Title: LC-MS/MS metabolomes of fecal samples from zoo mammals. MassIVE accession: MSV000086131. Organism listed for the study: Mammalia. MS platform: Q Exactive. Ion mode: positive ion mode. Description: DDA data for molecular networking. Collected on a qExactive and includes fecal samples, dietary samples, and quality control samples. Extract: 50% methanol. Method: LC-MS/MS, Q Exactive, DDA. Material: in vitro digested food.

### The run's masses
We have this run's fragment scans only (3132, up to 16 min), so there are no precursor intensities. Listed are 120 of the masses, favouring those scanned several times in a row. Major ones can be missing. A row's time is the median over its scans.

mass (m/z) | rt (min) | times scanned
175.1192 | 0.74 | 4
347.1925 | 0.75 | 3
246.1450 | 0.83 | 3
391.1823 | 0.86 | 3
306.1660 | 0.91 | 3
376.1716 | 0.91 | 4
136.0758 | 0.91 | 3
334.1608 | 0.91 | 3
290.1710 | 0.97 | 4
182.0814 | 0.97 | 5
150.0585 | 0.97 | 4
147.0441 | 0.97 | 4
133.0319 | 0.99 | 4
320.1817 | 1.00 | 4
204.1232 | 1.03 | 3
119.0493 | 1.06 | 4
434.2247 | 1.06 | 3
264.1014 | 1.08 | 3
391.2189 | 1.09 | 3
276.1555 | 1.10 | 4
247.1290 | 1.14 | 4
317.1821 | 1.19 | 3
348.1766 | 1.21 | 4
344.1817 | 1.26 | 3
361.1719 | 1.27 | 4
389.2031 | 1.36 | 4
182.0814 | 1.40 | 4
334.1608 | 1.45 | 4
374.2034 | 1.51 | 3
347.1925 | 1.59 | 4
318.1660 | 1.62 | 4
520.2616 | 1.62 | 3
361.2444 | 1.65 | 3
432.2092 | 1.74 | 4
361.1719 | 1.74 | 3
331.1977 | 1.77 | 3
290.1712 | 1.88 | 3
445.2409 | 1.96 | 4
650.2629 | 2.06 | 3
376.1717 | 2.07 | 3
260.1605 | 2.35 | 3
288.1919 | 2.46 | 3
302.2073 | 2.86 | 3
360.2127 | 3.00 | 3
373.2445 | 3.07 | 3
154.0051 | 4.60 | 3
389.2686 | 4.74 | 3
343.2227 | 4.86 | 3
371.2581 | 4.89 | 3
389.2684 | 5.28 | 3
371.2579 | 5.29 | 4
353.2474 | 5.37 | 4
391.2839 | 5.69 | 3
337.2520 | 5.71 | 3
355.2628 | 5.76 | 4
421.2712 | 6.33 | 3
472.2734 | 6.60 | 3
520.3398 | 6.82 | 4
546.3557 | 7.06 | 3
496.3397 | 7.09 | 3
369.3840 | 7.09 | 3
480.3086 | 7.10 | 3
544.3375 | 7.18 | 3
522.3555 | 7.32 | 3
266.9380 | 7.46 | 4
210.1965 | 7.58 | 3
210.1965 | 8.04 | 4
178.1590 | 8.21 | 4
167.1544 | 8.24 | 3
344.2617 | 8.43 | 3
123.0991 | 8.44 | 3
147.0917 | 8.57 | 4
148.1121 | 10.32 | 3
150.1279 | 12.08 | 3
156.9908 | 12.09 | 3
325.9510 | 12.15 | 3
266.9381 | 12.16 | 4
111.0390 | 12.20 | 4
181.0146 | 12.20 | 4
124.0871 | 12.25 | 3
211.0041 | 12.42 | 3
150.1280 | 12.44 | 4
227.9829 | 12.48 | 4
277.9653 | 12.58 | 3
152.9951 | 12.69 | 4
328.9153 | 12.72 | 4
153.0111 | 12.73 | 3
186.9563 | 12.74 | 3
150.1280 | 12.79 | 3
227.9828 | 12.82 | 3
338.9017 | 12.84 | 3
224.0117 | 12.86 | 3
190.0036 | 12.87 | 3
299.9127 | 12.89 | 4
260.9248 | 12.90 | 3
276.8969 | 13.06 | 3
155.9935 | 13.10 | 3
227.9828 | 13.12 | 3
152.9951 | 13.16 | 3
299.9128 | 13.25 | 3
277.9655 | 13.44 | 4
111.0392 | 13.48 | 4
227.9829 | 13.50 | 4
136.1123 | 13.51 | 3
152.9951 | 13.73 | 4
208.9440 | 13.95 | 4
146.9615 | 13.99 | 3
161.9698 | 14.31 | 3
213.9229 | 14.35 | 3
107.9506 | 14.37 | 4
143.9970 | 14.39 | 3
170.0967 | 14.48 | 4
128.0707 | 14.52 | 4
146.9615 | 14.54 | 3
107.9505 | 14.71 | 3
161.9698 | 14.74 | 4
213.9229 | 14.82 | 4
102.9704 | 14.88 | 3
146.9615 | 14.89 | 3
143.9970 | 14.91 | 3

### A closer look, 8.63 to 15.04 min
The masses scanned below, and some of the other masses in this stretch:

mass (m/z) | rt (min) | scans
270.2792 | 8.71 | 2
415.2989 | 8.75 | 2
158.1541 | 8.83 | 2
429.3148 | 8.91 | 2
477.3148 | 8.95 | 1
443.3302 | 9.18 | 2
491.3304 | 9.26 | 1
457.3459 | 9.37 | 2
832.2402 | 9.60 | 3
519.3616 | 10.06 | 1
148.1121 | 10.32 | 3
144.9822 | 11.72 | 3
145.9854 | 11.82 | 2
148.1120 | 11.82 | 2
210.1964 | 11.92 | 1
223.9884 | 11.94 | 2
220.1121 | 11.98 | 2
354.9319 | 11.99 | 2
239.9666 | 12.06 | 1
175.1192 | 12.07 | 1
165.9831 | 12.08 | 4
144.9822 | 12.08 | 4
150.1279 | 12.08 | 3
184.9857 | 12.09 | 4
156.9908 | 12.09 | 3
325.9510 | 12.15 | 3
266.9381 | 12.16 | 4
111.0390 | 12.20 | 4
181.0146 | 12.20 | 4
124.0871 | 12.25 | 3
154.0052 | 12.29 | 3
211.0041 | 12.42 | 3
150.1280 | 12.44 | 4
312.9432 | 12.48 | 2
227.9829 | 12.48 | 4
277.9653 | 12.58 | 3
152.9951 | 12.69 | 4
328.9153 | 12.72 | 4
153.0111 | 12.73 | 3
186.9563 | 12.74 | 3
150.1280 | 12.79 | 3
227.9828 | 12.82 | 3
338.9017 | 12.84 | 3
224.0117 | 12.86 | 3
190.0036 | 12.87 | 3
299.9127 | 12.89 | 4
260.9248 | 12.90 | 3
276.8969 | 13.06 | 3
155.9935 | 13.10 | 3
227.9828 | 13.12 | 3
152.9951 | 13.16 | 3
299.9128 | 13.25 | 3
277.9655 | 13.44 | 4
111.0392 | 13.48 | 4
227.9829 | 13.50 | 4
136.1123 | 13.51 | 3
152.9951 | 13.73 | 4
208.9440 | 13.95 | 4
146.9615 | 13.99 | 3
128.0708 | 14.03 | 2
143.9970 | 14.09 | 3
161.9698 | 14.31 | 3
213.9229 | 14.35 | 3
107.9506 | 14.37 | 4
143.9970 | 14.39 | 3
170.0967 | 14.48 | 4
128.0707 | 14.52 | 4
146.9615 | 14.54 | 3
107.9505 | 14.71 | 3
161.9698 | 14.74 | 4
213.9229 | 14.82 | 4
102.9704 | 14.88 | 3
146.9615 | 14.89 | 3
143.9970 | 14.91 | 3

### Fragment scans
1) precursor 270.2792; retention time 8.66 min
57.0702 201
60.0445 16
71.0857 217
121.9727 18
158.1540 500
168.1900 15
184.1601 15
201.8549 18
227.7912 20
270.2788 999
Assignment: Likely formula C17H35NO ([M+H]+, ion C17H36NO+). (p = 0.97).
Candidates for C17H35NO [M+H]+, with the chance of each: N,N-bis(2-ethylhexyl)formamide, CCCCC(CC)CN(C=O)CC(CC)CCCC (28%); N,N-dioctylformamide, CCCCCCCCN(C=O)CCCCCCCC (6%); N-octylnonanamide, CCCCCCCCNC(=O)CCCCCCCC (4%); other (62%)

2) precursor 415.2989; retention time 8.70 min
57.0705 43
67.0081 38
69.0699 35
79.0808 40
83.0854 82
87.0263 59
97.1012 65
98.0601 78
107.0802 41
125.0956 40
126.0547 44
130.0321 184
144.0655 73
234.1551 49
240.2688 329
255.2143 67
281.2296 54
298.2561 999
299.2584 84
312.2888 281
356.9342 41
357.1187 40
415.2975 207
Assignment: Likely formula C22H42N2O3S ([M+H]+, ion C22H43N2O3S+). (p = 0.97). Class: Carboxylic acids and derivatives.
Candidates for C22H42N2O3S [M+H]+, with the chance of each: CCCCCCCCCCCCCCCC1NC(C(=O)NC(C)C(=O)O)CS1 (in silico) (17%); other (83%)

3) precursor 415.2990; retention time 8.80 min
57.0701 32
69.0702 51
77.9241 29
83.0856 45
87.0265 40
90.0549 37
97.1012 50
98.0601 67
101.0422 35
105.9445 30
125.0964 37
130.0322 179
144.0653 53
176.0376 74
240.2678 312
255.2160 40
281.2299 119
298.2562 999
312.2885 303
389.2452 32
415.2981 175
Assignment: Likely formula C22H42N2O3S ([M+H]+, ion C22H43N2O3S+). (p = 0.98). Class: Carboxylic acids and derivatives.
Candidates for C22H42N2O3S [M+H]+, with the chance of each: CCCCCCCCCCCCCCCC1NC(C(=O)NC(C)C(=O)O)CS1 (in silico) (17%); other (83%)

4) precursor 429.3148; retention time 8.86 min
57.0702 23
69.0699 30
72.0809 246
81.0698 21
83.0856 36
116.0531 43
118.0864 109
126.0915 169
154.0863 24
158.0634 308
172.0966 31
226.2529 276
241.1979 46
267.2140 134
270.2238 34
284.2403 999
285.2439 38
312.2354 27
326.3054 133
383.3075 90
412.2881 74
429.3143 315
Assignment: Likely formula C23H44N2O3S ([M+H]+, ion C23H45N2O3S+). (p = 0.87). Class: Carboxylic acids and derivatives.
Candidates for C23H44N2O3S [M+H]+, with the chance of each: CCCCCCCCCCCCCCC1NC(C(=O)NC(C(=O)O)C(C)C)CS1 (in silico) (16%); other (84%)

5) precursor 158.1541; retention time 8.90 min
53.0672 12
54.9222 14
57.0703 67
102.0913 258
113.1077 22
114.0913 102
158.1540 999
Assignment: Likely formula C9H19NO ([M+H]+, ion C9H20NO+). (p = 0.95).
Candidates for C9H19NO [M+H]+, with the chance of each: N,N-dibutylformamide, CCCCN(C=O)CCCC (33%); N-tert-butyl-2,2-dimethylpropanamide, CC(C)(C)NC(=O)C(C)(C)C (6%); N-butyl-N-(2-methylpropyl)formamide, CCCCN(C=O)CC(C)C (3%); other (58%)

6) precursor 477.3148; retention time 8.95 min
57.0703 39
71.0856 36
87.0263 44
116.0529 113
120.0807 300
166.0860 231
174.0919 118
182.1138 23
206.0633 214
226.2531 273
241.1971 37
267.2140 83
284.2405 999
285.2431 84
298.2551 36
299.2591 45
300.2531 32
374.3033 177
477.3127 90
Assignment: Likely formula C27H44N2O3S ([M+H]+, ion C27H45N2O3S+). (p = 0.97). Class: Carboxylic acids and derivatives.
Candidates for C27H44N2O3S [M+H]+, with the chance of each: CCCCCCCCCCCCCCC1NC(C(=O)NC(Cc2ccccc2)C(=O)O)CS1 (in silico) (18%); other (82%)

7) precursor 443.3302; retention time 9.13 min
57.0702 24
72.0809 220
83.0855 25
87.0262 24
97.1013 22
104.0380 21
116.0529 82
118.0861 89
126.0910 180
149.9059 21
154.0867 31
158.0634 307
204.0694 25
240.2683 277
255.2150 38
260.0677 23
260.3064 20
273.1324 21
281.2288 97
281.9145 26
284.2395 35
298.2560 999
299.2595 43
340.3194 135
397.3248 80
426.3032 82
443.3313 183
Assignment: Likely formula C24H46N2O3S ([M+H]+, ion C24H47N2O3S+). (p = 0.96). Class: Carboxylic acids and derivatives.
Candidates for C24H46N2O3S [M+H]+, with the chance of each: CCCCCCCCCCCCCCCC1NC(C(=O)NC(C(=O)O)C(C)C)CS1 (in silico) (17%); CCCCCCCCC=CCCCCCCNC(CS)C(=O)NC(C(=O)O)C(C)C (in silico) (6%); other (77%)

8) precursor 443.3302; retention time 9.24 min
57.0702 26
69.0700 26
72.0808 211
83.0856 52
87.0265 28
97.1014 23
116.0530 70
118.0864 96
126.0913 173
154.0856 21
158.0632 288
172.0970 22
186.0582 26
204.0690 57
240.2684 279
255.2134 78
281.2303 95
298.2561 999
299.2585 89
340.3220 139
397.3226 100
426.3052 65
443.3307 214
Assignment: Likely formula C24H46N2O3S ([M+H]+, ion C24H47N2O3S+). (p = 0.96). Class: Carboxylic acids and derivatives.
Candidates for C24H46N2O3S [M+H]+, with the chance of each: CCCCCCCCCCCCCCCC1NC(C(=O)NC(C(=O)O)C(C)C)CS1 (in silico) (17%); CCCCCCCCC=CCCCCCCNC(CS)C(=O)NC(C(=O)O)C(C)C (in silico) (6%); other (77%)

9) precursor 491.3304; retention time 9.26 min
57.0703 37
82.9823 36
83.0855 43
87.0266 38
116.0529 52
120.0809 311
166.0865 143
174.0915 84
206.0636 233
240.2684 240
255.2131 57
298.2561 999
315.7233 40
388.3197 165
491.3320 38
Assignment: Likely formula C28H46N2O3S ([M+H]+, ion C28H47N2O3S+). (p = 0.95). Class: Carboxylic acids and derivatives.
Candidates for C28H46N2O3S [M+H]+, with the chance of each: CCCCCCCCCCCCCCCC1NC(C(=O)NC(Cc2ccccc2)C(=O)O)CS1 (in silico) (19%); other (81%)

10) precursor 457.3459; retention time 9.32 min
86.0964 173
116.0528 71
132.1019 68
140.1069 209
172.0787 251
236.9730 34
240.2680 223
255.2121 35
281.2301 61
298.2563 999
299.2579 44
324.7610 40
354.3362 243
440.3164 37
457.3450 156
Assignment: Likely formula C25H48N2O3S ([M+H]+, ion C25H49N2O3S+). (p = 0.97) Class: Carboxylic acids and derivatives.

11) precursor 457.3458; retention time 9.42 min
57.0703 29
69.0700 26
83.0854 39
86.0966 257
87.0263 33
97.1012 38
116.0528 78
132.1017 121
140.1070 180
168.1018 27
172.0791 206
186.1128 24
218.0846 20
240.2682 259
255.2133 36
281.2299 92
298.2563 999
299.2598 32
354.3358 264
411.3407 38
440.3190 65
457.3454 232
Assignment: Likely formula C25H48N2O3S ([M+H]+, ion C25H49N2O3S+). (p = 0.97) Class: Carboxylic acids and derivatives.

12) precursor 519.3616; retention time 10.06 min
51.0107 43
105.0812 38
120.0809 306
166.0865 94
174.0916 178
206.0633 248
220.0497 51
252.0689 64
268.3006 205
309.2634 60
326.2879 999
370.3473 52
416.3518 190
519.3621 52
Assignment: Likely formula C30H50N2O3S ([M+H]+, ion C30H51N2O3S+). (p = 0.96). Class: Carboxylic acids and derivatives.
Candidates for C30H50N2O3S [M+H]+, with the chance of each: CCCCCCCCC=CCCCCCCCCNC(CS)C(=O)NC(Cc1ccccc1)C(=O)O (in silico) (21%); other (79%)

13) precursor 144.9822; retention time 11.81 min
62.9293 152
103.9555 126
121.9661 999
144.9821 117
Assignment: Reads as inorganic or metal-containing ion. (p = 0.80)

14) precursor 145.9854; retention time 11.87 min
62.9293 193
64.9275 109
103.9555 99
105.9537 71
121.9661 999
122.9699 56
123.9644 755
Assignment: Reads as inorganic or metal-containing ion. (p = 0.80)

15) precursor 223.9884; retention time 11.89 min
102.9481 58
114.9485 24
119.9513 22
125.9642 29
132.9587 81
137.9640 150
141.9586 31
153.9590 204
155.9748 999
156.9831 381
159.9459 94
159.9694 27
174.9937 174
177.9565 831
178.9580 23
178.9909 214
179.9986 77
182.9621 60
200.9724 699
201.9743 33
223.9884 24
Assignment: Reads as inorganic or metal-containing ion. (p = 0.80)

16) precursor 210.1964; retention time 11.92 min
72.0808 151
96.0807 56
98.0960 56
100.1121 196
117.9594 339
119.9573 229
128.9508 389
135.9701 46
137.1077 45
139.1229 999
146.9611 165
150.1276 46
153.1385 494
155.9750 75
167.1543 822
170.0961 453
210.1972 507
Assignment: Best ion formula, uncertain: C12H24N3+. (p = 0.70)

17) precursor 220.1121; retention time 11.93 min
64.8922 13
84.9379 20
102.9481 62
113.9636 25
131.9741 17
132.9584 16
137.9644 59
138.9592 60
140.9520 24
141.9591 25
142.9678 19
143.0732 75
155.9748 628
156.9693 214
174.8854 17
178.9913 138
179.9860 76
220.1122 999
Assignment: Likely formula C16H13N ([M+H]+, ion C16H14N+).

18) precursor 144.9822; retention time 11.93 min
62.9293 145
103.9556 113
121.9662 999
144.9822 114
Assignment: Reads as inorganic or metal-containing ion. (p = 0.80)

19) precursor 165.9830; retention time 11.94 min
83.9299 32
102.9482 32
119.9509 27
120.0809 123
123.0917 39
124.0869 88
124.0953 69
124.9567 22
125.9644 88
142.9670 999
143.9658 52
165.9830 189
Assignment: Reads as inorganic or metal-containing ion. (p = 0.80)

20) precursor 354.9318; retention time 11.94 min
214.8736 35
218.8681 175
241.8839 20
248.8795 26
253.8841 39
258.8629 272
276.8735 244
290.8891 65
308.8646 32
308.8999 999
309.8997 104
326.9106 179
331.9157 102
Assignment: Reads as inorganic or metal-containing ion. (p = 0.80)

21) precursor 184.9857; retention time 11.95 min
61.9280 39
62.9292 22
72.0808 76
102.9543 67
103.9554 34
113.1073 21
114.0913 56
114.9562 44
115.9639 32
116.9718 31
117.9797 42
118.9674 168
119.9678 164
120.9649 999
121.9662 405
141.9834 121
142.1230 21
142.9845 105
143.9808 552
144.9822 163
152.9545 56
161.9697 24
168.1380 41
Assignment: Reads as inorganic or metal-containing ion. (p = 0.80)

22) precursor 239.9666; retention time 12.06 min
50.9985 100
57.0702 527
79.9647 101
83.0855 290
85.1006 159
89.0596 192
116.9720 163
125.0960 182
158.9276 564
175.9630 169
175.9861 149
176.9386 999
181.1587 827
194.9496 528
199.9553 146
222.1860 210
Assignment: Unassigned.

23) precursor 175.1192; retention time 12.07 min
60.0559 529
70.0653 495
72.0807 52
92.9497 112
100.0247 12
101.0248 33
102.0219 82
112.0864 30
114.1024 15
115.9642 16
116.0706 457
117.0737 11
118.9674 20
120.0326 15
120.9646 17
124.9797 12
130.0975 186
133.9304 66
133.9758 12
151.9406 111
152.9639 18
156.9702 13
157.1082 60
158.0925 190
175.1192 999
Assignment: Neutral formula C6H14N4O2 ([M+H]+); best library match Arginine, SMILES N=C(N)NCCCC(N)C(=O)O. Belongs to Organic acids and derivatives / Carboxylic acids and derivatives.

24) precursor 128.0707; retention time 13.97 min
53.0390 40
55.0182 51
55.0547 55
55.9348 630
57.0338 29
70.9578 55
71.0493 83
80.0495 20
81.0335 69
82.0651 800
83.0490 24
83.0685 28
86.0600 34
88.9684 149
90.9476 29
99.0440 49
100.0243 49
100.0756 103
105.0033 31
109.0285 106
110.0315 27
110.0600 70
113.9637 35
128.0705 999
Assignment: Composition C6H10NO2+; not identified further. (p = 0.98)

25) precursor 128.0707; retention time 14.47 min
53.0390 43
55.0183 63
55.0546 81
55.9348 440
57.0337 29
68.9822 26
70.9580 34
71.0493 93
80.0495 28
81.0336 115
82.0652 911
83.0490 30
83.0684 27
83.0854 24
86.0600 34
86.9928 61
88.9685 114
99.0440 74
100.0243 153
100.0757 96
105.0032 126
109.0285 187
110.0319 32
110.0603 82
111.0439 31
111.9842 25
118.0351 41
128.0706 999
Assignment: Composition C6H10NO2+; not identified further. (p = 0.98)

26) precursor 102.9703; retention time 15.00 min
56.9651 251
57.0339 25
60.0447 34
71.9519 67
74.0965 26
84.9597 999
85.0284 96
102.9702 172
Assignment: Losses from the precursor: H2O to 84.9597, CH2O2 to 56.9651.

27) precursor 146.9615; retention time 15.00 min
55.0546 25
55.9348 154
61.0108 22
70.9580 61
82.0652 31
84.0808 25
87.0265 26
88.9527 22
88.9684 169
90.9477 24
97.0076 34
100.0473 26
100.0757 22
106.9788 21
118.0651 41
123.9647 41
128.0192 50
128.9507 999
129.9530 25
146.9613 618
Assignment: Reads as inorganic or metal-containing ion. (p = 0.80)

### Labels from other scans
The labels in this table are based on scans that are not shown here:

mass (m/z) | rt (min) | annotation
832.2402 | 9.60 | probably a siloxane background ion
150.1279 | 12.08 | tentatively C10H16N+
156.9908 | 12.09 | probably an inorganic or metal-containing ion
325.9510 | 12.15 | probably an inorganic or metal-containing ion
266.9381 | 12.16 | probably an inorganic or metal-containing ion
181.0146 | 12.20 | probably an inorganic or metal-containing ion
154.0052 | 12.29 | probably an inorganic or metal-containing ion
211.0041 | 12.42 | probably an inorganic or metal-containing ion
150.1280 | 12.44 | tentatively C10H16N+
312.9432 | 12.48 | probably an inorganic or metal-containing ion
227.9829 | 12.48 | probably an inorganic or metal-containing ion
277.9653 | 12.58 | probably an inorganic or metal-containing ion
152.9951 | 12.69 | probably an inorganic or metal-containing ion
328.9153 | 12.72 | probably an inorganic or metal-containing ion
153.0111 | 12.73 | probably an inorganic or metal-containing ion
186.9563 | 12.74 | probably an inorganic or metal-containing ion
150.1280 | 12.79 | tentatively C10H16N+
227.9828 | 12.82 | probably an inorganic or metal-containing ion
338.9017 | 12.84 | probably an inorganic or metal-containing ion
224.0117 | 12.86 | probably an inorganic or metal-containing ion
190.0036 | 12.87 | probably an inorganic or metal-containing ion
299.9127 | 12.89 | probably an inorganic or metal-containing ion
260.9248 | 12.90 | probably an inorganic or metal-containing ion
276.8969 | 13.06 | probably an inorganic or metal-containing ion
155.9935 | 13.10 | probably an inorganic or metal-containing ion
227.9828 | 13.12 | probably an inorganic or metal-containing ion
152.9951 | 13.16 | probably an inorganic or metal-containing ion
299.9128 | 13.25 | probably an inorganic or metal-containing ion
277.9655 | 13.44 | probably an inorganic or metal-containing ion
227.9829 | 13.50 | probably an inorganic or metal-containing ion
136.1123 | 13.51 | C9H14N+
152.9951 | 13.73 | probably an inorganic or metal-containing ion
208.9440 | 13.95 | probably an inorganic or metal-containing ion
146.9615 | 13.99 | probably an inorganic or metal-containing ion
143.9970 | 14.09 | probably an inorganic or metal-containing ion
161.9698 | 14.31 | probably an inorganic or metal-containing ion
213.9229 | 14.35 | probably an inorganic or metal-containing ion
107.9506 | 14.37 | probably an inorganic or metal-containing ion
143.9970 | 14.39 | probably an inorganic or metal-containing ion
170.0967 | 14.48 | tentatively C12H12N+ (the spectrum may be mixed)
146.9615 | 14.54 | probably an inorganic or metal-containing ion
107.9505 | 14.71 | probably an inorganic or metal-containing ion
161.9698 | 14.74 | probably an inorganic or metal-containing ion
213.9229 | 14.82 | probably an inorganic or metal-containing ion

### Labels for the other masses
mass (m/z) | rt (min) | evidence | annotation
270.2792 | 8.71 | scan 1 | probably C17H35NO [M+H]+
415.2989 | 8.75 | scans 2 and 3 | probably C22H42N2O3S [M+H]+
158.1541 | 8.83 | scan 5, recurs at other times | probably C9H19NO [M+H]+ (perhaps background, or a peak's tail)
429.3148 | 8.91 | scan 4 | probably C23H44N2O3S [M+H]+
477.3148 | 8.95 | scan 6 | probably C27H44N2O3S [M+H]+
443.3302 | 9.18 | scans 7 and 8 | probably C24H46N2O3S [M+H]+
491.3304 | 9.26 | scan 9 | probably C28H46N2O3S [M+H]+
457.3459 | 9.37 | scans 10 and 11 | probably C25H48N2O3S [M+H]+
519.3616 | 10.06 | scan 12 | probably C30H50N2O3S [M+H]+
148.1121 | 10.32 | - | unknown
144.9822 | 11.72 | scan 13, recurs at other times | probably an inorganic or metal-containing ion (perhaps background, or a peak's tail)
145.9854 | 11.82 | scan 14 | probably an inorganic or metal-containing ion
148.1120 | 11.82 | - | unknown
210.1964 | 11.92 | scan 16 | tentatively C12H24N3+
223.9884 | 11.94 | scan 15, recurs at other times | probably an inorganic or metal-containing ion (perhaps background, or a peak's tail)
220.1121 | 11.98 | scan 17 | probably C16H13N [M+H]+
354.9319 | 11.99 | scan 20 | probably an inorganic or metal-containing ion
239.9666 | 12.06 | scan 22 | unknown
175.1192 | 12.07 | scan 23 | putatively Arginine, C6H14N4O2 [M+H]+
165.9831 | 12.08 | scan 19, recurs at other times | probably an inorganic or metal-containing ion (perhaps background, or a peak's tail)
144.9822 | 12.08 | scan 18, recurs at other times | probably an inorganic or metal-containing ion (perhaps background, or a peak's tail)
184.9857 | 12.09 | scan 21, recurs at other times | probably an inorganic or metal-containing ion (perhaps background, or a peak's tail)
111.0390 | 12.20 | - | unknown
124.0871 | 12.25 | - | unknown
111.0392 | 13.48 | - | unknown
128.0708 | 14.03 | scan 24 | C6H10NO2+
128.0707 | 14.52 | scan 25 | C6H10NO2+
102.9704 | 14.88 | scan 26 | unknown
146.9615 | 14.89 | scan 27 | probably an inorganic or metal-containing ion
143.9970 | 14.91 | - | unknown